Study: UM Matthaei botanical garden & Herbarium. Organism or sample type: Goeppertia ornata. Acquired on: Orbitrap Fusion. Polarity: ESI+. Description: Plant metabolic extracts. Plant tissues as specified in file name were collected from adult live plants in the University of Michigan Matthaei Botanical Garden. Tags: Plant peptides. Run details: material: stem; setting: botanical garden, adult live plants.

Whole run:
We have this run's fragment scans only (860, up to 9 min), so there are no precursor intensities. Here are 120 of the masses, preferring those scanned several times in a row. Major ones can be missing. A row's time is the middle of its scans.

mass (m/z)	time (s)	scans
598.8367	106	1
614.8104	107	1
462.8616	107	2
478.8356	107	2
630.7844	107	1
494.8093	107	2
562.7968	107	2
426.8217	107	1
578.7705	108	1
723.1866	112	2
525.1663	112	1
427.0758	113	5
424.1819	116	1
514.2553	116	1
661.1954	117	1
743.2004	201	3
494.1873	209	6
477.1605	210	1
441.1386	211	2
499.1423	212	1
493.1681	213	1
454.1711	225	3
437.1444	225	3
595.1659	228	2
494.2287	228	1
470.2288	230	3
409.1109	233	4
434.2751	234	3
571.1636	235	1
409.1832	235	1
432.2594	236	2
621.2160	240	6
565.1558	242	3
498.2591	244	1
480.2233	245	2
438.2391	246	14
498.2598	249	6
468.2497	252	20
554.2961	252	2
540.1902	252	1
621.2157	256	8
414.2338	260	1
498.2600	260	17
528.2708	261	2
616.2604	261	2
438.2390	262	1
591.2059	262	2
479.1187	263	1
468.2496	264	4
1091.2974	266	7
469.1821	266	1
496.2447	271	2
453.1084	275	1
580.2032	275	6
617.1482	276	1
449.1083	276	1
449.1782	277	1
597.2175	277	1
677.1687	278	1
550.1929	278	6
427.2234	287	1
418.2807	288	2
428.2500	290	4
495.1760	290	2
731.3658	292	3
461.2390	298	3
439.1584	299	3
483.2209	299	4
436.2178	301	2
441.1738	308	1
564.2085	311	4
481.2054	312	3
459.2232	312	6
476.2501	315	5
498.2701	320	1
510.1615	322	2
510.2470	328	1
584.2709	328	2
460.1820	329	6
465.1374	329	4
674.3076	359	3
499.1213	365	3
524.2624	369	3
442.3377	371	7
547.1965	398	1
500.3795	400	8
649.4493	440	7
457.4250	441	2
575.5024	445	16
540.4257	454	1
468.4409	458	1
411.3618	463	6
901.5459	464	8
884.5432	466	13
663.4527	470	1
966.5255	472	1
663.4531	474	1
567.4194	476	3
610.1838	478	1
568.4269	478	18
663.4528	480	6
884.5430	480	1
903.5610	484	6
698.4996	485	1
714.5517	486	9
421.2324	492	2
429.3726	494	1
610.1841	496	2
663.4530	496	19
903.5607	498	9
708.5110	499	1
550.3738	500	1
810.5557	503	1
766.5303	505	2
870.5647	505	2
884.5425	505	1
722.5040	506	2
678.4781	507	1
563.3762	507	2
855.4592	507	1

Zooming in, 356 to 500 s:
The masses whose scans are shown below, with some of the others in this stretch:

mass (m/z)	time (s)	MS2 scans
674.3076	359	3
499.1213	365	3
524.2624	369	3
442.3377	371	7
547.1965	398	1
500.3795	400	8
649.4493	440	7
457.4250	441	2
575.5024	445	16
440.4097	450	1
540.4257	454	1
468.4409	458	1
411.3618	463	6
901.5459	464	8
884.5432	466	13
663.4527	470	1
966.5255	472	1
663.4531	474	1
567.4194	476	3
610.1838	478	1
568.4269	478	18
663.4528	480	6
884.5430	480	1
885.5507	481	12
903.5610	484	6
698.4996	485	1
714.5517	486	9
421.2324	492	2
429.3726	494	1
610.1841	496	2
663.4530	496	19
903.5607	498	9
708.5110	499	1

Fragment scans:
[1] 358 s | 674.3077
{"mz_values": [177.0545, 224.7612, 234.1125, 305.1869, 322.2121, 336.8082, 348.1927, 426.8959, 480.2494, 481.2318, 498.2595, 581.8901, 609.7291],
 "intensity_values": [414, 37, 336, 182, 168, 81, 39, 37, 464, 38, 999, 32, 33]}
[M+H]+ of C37H43N3O9; best candidate, uncertain: N(1),N(5),N(10)-triferuloyl spermidine, COc1cc(C=CC(=O)NCCCCN(CCCNC(=O)C=Cc2ccc(O)c(OC)c2)C(=O)C=Cc2ccc(O)c(OC)c2)ccc1O. Confidence 0.52.
Peak formulas, by exact mass:
  498.2595 C27H36N3O6+
  480.2494 C27H34N3O5+
  322.2121 C17H28N3O3+
  305.1869 C17H25N2O3+
  234.1125 C13H16NO3+
  177.0545 C10H9O3+
Candidates for C37H43N3O9 [M+H]+, with the chance of each:
  N(1),N(5),N(10)-triferuloyl spermidine, COc1cc(C=CC(=O)NCCCCN(CCCNC(=O)C=Cc2ccc(O)c(OC)c2)C(=O)C=Cc2ccc(O)c(OC)c2)ccc1O, p=52%
  COc1cc(C=CC(=O)C(CCCNCCCN)N(C(=O)C=Cc2ccc(O)c(OC)c2)C(=O)C=Cc2ccc(O)c(OC)c2)ccc1O, p=4%
  something else, p=44%

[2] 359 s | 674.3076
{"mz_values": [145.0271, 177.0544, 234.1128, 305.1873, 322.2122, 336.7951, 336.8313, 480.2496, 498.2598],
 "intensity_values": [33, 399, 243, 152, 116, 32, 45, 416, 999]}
[M+H]+ of C37H43N3O9; best candidate, uncertain: N(1),N(5),N(10)-triferuloyl spermidine, COc1cc(C=CC(=O)NCCCCN(CCCNC(=O)C=Cc2ccc(O)c(OC)c2)C(=O)C=Cc2ccc(O)c(OC)c2)ccc1O. Confidence 0.53.
Peak formulas, by exact mass:
  498.2598 C27H36N3O6+
  480.2496 C27H34N3O5+
  322.2122 C17H28N3O3+
  305.1873 C17H25N2O3+
  234.1128 C13H16NO3+
  177.0544 C10H9O3+
Candidates for C37H43N3O9 [M+H]+, with the chance of each:
  N(1),N(5),N(10)-triferuloyl spermidine, COc1cc(C=CC(=O)NCCCCN(CCCNC(=O)C=Cc2ccc(O)c(OC)c2)C(=O)C=Cc2ccc(O)c(OC)c2)ccc1O, p=53%
  COc1cc(C=CC(=O)C(CCCNCCCN)N(C(=O)C=Cc2ccc(O)c(OC)c2)C(=O)C=Cc2ccc(O)c(OC)c2)ccc1O, p=4%
  something else, p=43%

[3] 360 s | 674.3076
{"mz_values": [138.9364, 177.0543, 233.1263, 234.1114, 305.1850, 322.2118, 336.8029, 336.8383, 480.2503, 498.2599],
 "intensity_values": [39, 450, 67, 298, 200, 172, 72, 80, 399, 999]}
[M+H]+ of C37H43N3O9; best candidate, uncertain: N(1),N(5),N(10)-triferuloyl spermidine, COc1cc(C=CC(=O)NCCCCN(CCCNC(=O)C=Cc2ccc(O)c(OC)c2)C(=O)C=Cc2ccc(O)c(OC)c2)ccc1O. Confidence 0.53.
Peak formulas, by exact mass:
  498.2599 C27H36N3O6+
  480.2503 C27H34N3O5+
  322.2118 C17H28N3O3+
  305.1850 C17H25N2O3+
  177.0543 C10H9O3+
Candidates for C37H43N3O9 [M+H]+, with the chance of each:
  N(1),N(5),N(10)-triferuloyl spermidine, COc1cc(C=CC(=O)NCCCCN(CCCNC(=O)C=Cc2ccc(O)c(OC)c2)C(=O)C=Cc2ccc(O)c(OC)c2)ccc1O, p=53%
  COc1cc(C=CC(=O)C(CCCNCCCN)N(C(=O)C=Cc2ccc(O)c(OC)c2)C(=O)C=Cc2ccc(O)c(OC)c2)ccc1O, p=4%
  something else, p=43%

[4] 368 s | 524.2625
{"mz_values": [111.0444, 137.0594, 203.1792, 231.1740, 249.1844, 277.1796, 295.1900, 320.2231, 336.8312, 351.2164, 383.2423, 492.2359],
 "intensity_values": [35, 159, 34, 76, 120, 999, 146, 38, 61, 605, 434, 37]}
Tentative composition C23H43NO10P+. This ion alone may not settle the call. Confidence 0.53.
Peak formulas, by exact mass:
  383.2423 C21H35O6+
  351.2164 C20H31O5+
  295.1900 C17H27O4+
  277.1796 C17H25O3+
  249.1844 C16H25O2+
  231.1740 C16H23O+
  137.0594 C8H9O2+

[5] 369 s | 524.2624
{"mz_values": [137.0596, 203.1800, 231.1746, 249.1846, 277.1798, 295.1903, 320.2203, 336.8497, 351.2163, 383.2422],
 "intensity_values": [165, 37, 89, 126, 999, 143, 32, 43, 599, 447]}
Tentative composition C23H43NO10P+. This ion alone may not settle the call. Confidence 0.57.
Peak formulas, by exact mass:
  383.2422 C21H35O6+
  351.2163 C20H31O5+
  295.1903 C17H27O4+
  277.1798 C17H25O3+
  249.1846 C16H25O2+
  231.1746 C16H23O+
  137.0596 C8H9O2+

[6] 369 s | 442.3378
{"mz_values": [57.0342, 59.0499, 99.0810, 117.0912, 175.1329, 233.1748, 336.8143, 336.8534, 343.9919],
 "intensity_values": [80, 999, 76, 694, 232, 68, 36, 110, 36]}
Likely PPG (7), CC(O)COC(C)COC(C)COC(C)COC(C)COC(C)COC(C)CO (C21H44O8, [M+NH4]+). Confidence 0.85.
Peak formulas, by exact mass:
  233.1748 C12H25O4+
  175.1329 C9H19O3+
  117.0912 C6H13O2+
  99.0810 C6H11O+
  59.0499 C3H7O+
  57.0342 C3H5O+
Candidates for C21H44O8 [M+NH4]+, with the chance of each:
  PPG (7), CC(O)COC(C)COC(C)COC(C)COC(C)COC(C)COC(C)CO, p=85%
  CC(O)COCC(C)OCC(C)OCC(C)OCC(C)OCC(C)OCC(C)O, p=3%
  something else, p=12%

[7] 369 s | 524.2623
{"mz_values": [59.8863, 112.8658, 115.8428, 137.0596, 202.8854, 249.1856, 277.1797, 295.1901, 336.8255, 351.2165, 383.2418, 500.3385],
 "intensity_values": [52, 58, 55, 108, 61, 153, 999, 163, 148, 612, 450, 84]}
Tentative composition C23H43NO10P+. This ion alone may not settle the call. Confidence 0.71.
Peak formulas, by exact mass:
  383.2418 C21H35O6+
  351.2165 C20H31O5+
  295.1901 C17H27O4+
  277.1797 C17H25O3+
  249.1856 C16H25O2+
  137.0596 C8H9O2+

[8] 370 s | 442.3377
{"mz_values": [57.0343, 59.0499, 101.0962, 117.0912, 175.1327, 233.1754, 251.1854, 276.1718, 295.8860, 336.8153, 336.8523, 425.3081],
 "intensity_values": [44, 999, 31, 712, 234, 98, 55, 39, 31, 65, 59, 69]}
Likely PPG (7), CC(O)COC(C)COC(C)COC(C)COC(C)COC(C)COC(C)CO (C21H44O8, [M+NH4]+). Confidence 0.85.
Peak formulas, by exact mass:
  251.1854 C12H27O5+
  233.1754 C12H25O4+
  175.1327 C9H19O3+
  117.0912 C6H13O2+
  59.0499 C3H7O+
  57.0343 C3H5O+
Candidates for C21H44O8 [M+NH4]+, with the chance of each:
  PPG (7), CC(O)COC(C)COC(C)COC(C)COC(C)COC(C)COC(C)CO, p=85%
  CC(O)COCC(C)OCC(C)OCC(C)OCC(C)OCC(C)OCC(C)O, p=3%
  something else, p=12%

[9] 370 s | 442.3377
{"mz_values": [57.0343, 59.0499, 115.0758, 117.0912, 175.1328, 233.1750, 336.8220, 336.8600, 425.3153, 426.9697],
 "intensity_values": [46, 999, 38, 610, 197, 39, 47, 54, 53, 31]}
Likely PPG (7), CC(O)COC(C)COC(C)COC(C)COC(C)COC(C)COC(C)CO (C21H44O8, [M+NH4]+). Confidence 0.85. Likely class: Organooxygen compounds.
Peak formulas, by exact mass:
  175.1328 C9H19O3+
  117.0912 C6H13O2+
  59.0499 C3H7O+
  57.0343 C3H5O+
Candidates for C21H44O8 [M+NH4]+, with the chance of each:
  PPG (7), CC(O)COC(C)COC(C)COC(C)COC(C)COC(C)COC(C)CO, p=85%
  CC(O)COCC(C)OCC(C)OCC(C)OCC(C)OCC(C)OCC(C)O, p=3%
  something else, p=12%

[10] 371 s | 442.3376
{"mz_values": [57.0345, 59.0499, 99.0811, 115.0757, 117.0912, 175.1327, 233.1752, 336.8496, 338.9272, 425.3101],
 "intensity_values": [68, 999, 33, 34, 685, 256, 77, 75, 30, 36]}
Likely PPG (7), CC(O)COC(C)COC(C)COC(C)COC(C)COC(C)COC(C)CO (C21H44O8, [M+NH4]+). Confidence 0.86.
Peak formulas, by exact mass:
  233.1752 C12H25O4+
  175.1327 C9H19O3+
  117.0912 C6H13O2+
  59.0499 C3H7O+
  57.0345 C3H5O+
Candidates for C21H44O8 [M+NH4]+, with the chance of each:
  PPG (7), CC(O)COC(C)COC(C)COC(C)COC(C)COC(C)COC(C)CO, p=86%
  CC(O)COCC(C)OCC(C)OCC(C)OCC(C)OCC(C)OCC(C)O, p=3%
  something else, p=11%

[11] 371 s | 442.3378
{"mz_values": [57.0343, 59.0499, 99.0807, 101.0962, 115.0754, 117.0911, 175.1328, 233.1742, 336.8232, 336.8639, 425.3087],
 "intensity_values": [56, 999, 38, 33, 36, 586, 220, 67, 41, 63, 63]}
Likely PPG (7), CC(O)COC(C)COC(C)COC(C)COC(C)COC(C)COC(C)CO (C21H44O8, [M+NH4]+). Confidence 0.86.
Peak formulas, by exact mass:
  233.1742 C12H25O4+
  175.1328 C9H19O3+
  117.0911 C6H13O2+
  59.0499 C3H7O+
  57.0343 C3H5O+
Candidates for C21H44O8 [M+NH4]+, with the chance of each:
  PPG (7), CC(O)COC(C)COC(C)COC(C)COC(C)COC(C)COC(C)CO, p=86%
  CC(O)COCC(C)OCC(C)OCC(C)OCC(C)OCC(C)OCC(C)O, p=3%
  something else, p=11%

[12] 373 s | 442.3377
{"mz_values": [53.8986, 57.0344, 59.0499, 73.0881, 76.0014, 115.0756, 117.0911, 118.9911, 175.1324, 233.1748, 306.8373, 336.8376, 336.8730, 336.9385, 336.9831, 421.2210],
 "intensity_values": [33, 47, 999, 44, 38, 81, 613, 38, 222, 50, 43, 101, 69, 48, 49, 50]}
Likely PPG (7), CC(O)COC(C)COC(C)COC(C)COC(C)COC(C)COC(C)CO (C21H44O8, [M+NH4]+). Confidence 0.84. Likely class: Organooxygen compounds.
Peak formulas, by exact mass:
  233.1748 C12H25O4+
  175.1324 C9H19O3+
  117.0911 C6H13O2+
  115.0756 C6H11O2+
  59.0499 C3H7O+
  57.0344 C3H5O+
Candidates for C21H44O8 [M+NH4]+, with the chance of each:
  PPG (7), CC(O)COC(C)COC(C)COC(C)COC(C)COC(C)COC(C)CO, p=84%
  CC(O)COCC(C)OCC(C)OCC(C)OCC(C)OCC(C)OCC(C)O, p=3%
  something else, p=13%

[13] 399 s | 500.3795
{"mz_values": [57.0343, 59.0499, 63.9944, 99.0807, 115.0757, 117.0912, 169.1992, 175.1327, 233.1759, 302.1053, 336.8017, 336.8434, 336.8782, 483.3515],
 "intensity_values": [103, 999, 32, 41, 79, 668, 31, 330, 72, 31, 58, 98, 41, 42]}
Likely PPG (8), CC(O)COC(C)COC(C)COC(C)COC(C)COC(C)COC(C)COC(C)CO (C24H50O9, [M+NH4]+). Confidence 0.72.
Peak formulas, by exact mass:
  483.3515 C24H51O9+
  233.1759 C12H25O4+
  175.1327 C9H19O3+
  117.0912 C6H13O2+
  115.0757 C6H11O2+
  99.0807 C6H11O+
  59.0499 C3H7O+
  57.0343 C3H5O+
Candidates for C24H50O9 [M+NH4]+, with the chance of each:
  PPG (8), CC(O)COC(C)COC(C)COC(C)COC(C)COC(C)COC(C)COC(C)CO, p=72%
  CC(O)COC(C)COC(C)COC(C)COCC(C)OCC(C)OCC(C)OCC(C)O, p=6%
  something else, p=22%

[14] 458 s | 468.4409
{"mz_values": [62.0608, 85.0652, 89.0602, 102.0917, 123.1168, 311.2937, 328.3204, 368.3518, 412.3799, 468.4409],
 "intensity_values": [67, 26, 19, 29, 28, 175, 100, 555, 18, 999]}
[M+H]+ of C29H57NO3; probably CCCCCCCCCCCCCCCCCC(=O)OCCN1C(C)(C)CC(O)CC1(C)C or a near isomer. Confidence 0.71.
Peak formulas, by exact mass:
  468.4409 C29H58NO3+ (precursor)
  368.3518 C23H46NO2+
  328.3204 C20H42NO2+
  311.2937 C20H39O2+
  123.1168 C9H15+
  102.0917 C5H12NO+
  85.0652 C5H9O+
  62.0608 C2H8NO+

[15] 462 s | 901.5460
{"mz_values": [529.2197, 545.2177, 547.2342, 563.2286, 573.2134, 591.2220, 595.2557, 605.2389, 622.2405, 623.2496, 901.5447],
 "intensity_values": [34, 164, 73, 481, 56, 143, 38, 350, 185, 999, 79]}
Tentative composition C55H73N4O7+. Confidence 0.64.
Peak formulas, by exact mass:
  901.5447 C55H73N4O7+ (precursor)
  623.2496 C35H35N4O7+
  622.2405 C35H34N4O7+•
  605.2389 C35H33N4O6+
  591.2220 C34H31N4O6+
  573.2134 C34H29N4O5+
  563.2286 C33H31N4O5+
  547.2342 C33H31N4O4+
  545.2177 C33H29N4O4+
Candidates for C55H72N4O7 [M+H]+, with the chance of each:
  C=CC1=C(C)C2=NC1=CC1=NC(=C(CC)C1=CO)C=c1[nH]c3c(c1C)C(=O)C(O)(C(=O)OC)C=3C1=NC(=C2)C(C)C1CCC(=O)OCC=C(C)CCCC(C)CCCC(C)CCCC(C)C, p=50%
  something else, p=50%

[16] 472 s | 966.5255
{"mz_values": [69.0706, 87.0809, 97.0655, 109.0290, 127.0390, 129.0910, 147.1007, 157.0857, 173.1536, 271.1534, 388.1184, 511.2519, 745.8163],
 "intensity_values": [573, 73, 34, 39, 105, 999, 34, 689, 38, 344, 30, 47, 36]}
Low-mass fragments fit 87.0809 C5H11O+, 69.0706 C5H9+. No formula scored well. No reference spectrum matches.

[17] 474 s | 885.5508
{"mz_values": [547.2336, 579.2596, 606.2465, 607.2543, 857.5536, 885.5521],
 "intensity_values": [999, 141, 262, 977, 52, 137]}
Tentatively Pheophytin-b, C=Cc1c(C)c2cc3nc(c4c5[nH]c(cc6nc(cc1[nH]2)C(C=O)=C6CC)c(C)c5C(=O)C4C(=O)OC)C(CCC(=O)OCC=C(C)CCCC(C)CCCC(C)CCCC(C)C)C3C or a related isomer (C55H72N4O6, [M+H]+). Confidence 0.67.
Peak formulas, by exact mass:
  885.5521 C55H73N4O6+ (precursor)
  607.2543 C35H35N4O6+
  606.2465 C35H34N4O6+•
  579.2596 C34H35N4O5+
  547.2336 C33H31N4O4+

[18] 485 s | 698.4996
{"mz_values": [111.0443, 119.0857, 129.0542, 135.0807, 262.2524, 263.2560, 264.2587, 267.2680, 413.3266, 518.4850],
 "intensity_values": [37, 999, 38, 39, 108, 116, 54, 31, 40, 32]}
Candidate ion formulas, none certain: C42H68NO7+, score 0.63. The first would be C42H67NO7 as [M+H]+. If C42H68NO7+: assigned ions: 413.3266 C24H45O5+, 262.2524 C18H32N+, 119.0857 C9H11+. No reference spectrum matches.

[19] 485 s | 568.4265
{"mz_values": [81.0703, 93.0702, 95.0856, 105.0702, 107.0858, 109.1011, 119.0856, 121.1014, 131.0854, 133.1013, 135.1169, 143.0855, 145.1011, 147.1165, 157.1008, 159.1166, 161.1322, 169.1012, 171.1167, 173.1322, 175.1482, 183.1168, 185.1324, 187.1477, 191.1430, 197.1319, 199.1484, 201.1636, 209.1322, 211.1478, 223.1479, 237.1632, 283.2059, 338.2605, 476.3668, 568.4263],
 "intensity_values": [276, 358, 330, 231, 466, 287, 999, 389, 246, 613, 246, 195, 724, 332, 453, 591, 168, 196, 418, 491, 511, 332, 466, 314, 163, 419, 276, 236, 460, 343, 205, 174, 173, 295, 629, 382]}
Low-mass fragments fit 173.1322 C13H17+, 171.1167 C13H15+, 169.1012 C13H13+, 161.1322 C12H17+, 159.1166 C12H15+, 157.1008 C12H13+, 147.1165 C11H15+, 145.1011 C11H13+, 143.0855 C11H11+, 135.1169 C10H15+, 133.1013 C10H13+, 131.0854 C10H11+, 121.1014 C9H13+, 119.0856 C9H11+, 109.1011 C8H13+, 107.0858 C8H11+, 105.0702 C8H9+, 95.0856 C7H11+, 93.0702 C7H9+, 81.0703 C6H9+. No formula scored well. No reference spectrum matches.

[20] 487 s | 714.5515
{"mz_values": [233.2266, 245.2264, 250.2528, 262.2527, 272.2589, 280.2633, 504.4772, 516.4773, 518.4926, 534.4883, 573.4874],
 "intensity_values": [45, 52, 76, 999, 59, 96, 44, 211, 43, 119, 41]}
Tentatively the lipid HexCer 34:2;O3 (C40H75NO9, [M+H]+). Confidence 0.63.
Peak formulas, by exact mass:
  573.4874 C37H65O4+
  534.4883 C34H64NO3+
  518.4926 C34H64NO2+
  516.4773 C34H62NO2+
  504.4772 C33H62NO2+
  280.2633 C18H34NO+
  272.2589 C16H34NO2+
  262.2527 C18H32N+
  250.2528 C17H32N+
  245.2264 C18H29+
  233.2266 C17H29+

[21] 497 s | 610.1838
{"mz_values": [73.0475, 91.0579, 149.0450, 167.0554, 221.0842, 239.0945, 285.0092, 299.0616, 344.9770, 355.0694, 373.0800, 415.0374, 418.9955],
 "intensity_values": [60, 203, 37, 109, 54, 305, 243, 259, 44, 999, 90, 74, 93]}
Likely siloxane background ion. Confidence 0.95.

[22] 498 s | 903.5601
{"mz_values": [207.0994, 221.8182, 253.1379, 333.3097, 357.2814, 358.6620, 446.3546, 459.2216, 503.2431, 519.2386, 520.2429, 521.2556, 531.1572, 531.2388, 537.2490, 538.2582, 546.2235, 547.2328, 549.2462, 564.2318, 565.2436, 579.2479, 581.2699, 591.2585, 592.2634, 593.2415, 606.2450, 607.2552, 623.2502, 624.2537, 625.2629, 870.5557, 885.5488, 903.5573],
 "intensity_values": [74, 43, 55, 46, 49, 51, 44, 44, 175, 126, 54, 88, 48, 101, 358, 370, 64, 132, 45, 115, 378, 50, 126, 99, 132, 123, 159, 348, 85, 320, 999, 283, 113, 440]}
Tentative composition C55H75N4O7+. Confidence 0.75.
Peak formulas, by exact mass:
  903.5573 C55H75N4O7+ (precursor)
  885.5488 C55H73N4O6+
  623.2502 C35H35N4O7+
  607.2552 C35H35N4O6+
  606.2450 C35H34N4O6+•
  593.2415 C34H33N4O6+
  591.2585 C35H35N4O5+
  579.2479 C35H35N2O6+
  565.2436 C33H33N4O5+
  547.2328 C33H31N4O4+
  546.2235 C30H32N3O7+
  537.2490 C32H33N4O4+
  446.3546 C30H44N3+

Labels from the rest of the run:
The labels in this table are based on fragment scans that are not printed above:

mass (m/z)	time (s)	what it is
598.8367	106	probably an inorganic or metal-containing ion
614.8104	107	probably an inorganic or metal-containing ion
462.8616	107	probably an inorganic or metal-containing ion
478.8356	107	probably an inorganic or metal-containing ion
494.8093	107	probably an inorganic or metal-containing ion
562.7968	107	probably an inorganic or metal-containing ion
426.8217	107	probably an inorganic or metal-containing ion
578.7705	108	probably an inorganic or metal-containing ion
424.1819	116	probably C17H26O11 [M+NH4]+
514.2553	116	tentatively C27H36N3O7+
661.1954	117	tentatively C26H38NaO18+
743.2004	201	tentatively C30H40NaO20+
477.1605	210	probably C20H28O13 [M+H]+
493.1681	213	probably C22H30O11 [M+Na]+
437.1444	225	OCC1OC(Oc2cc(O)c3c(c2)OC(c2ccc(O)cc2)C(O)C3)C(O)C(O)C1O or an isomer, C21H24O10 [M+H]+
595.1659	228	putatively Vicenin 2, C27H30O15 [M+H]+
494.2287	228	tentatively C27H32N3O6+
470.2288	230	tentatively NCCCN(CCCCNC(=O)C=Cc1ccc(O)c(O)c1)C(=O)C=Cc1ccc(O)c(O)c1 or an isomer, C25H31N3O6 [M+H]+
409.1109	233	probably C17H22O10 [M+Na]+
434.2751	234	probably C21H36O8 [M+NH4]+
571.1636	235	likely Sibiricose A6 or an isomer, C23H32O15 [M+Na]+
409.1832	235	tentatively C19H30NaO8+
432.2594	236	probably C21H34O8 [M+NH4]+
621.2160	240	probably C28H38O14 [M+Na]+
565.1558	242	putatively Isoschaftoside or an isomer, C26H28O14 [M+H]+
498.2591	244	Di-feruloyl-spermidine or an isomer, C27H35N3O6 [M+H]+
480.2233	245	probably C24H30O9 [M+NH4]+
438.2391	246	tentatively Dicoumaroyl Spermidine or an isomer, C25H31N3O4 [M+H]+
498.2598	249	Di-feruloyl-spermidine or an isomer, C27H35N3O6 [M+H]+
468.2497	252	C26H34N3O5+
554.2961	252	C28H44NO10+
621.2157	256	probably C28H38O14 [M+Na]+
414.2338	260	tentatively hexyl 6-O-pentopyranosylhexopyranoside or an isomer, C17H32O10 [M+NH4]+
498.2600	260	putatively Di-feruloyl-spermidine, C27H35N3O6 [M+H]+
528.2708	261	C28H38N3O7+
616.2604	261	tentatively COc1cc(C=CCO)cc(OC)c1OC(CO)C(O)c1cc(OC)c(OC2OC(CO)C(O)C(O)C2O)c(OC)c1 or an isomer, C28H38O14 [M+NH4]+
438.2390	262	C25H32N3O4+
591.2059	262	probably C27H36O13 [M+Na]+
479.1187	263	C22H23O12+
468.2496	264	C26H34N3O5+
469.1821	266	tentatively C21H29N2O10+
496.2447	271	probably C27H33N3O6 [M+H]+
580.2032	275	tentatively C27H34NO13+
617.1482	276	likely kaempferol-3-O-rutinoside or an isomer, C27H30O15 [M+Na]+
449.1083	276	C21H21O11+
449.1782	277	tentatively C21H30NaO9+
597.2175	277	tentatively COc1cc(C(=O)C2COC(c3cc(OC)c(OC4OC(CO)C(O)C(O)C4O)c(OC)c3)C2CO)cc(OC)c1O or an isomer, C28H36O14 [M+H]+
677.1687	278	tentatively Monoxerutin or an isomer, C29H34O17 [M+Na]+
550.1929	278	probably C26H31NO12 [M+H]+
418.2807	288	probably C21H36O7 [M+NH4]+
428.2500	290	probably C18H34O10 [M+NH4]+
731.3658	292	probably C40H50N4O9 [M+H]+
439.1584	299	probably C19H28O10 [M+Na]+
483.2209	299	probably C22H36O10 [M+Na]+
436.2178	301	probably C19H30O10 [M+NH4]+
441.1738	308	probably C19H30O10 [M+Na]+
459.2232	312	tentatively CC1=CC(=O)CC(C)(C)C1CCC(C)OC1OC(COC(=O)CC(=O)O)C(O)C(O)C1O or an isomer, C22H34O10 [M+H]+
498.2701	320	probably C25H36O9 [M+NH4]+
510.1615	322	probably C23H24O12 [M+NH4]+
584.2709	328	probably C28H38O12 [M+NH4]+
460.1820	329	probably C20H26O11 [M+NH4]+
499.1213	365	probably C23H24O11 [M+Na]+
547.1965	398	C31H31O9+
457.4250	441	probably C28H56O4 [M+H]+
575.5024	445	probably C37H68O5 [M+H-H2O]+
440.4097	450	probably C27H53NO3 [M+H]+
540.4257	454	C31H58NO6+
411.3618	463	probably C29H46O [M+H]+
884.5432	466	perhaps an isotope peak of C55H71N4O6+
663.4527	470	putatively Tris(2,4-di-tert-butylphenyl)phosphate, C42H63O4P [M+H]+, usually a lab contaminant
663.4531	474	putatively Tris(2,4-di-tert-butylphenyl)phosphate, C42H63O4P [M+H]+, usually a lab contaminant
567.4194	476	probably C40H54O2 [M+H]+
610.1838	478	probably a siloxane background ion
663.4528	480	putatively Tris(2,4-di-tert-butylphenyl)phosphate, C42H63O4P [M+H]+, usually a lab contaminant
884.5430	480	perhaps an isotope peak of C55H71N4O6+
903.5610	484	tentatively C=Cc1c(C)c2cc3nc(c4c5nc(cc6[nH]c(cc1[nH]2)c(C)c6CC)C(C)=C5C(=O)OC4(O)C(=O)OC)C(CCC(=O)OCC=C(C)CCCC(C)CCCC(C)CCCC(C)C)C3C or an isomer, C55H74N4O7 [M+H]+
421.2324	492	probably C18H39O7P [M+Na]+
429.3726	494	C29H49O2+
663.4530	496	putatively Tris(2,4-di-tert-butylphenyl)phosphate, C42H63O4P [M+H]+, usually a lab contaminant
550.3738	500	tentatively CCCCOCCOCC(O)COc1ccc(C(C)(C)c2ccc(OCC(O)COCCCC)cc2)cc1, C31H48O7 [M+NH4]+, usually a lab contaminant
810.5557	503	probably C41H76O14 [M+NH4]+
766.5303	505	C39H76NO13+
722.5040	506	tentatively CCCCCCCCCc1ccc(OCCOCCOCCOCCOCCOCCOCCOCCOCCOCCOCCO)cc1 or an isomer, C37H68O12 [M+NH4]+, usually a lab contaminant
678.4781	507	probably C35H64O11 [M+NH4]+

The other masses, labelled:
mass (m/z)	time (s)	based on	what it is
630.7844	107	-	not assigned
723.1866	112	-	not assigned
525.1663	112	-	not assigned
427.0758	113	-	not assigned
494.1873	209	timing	probably [M+NH4]+ of the molecule that gives 477.1605 (C20H28O13)
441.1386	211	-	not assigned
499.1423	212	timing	probably [M+Na]+ of the molecule that gives 477.1605 (C20H28O13)
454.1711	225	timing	probably [M+NH4]+ of the molecule that gives 437.1444 (C21H24O10)
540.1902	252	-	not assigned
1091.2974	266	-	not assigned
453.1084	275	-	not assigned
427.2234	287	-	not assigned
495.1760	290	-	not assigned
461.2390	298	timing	probably [M+H]+ of the molecule that gives 483.2209 (C22H36O10)
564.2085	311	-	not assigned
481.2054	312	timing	probably [M+Na]+ of the molecule that gives 459.2232 (C22H34O10)
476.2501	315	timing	probably [M+NH4]+ of the molecule that gives 459.2232 (C22H34O10)
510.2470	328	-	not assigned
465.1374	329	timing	probably [M+Na]+ of the molecule that gives 460.1820 (C20H26O11)
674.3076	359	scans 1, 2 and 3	tentatively N(1),N(5),N(10)-triferuloyl spermidine, C37H43N3O9 [M+H]+
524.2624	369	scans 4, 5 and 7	tentatively C23H43NO10P+
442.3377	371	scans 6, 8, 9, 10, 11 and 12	likely PPG (7), C21H44O8 [M+NH4]+, usually a lab contaminant
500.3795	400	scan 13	likely PPG (8), C24H50O9 [M+NH4]+, usually a lab contaminant
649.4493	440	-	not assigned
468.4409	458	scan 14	likely CCCCCCCCCCCCCCCCCC(=O)OCCN1C(C)(C)CC(O)CC1(C)C or an isomer, C29H57NO3 [M+H]+, usually a lab contaminant
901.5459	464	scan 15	tentatively C55H73N4O7+
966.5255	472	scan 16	not assigned
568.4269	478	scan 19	not assigned
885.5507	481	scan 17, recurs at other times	tentatively Pheophytin-b or an isomer, C55H72N4O6 [M+H]+ (perhaps background, or a peak's tail)
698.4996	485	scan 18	not assigned
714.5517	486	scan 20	tentatively HexCer 34:2;O3, C40H75NO9 [M+H]+
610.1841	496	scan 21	probably a siloxane background ion
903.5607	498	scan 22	tentatively C55H75N4O7+
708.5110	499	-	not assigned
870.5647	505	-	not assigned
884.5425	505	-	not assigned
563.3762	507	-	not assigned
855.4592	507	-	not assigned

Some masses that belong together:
- At 210 s, 3 masses probably come from one molecule, C20H28O13: 477.1605 [M+H]+, 499.1423 [M+Na]+ and 494.1873 [M+NH4]+.
- At 225 s, 2 masses probably come from one molecule, OCC1OC(Oc2cc(O)c3c(c2)OC(c2ccc(O)cc2)C(O)C3)C(O)C(O)C1O or an isomer (C21H24O10): 437.1444 [M+H]+ and 454.1711 [M+NH4]+.
- At 299 s, 2 masses probably come from one molecule, C22H36O10: 483.2209 [M+Na]+ and 461.2390 [M+H]+.
- At 312 s, 3 masses probably come from one molecule, tentatively CC1=CC(=O)CC(C)(C)C1CCC(C)OC1OC(COC(=O)CC(=O)O)C(O)C(O)C1O or an isomer (C22H34O10): 459.2232 [M+H]+, 481.2054 [M+Na]+ and 476.2501 [M+NH4]+.
- At 329 s, 2 masses probably come from one molecule, C20H26O11: 460.1820 [M+NH4]+ and 465.1374 [M+Na]+.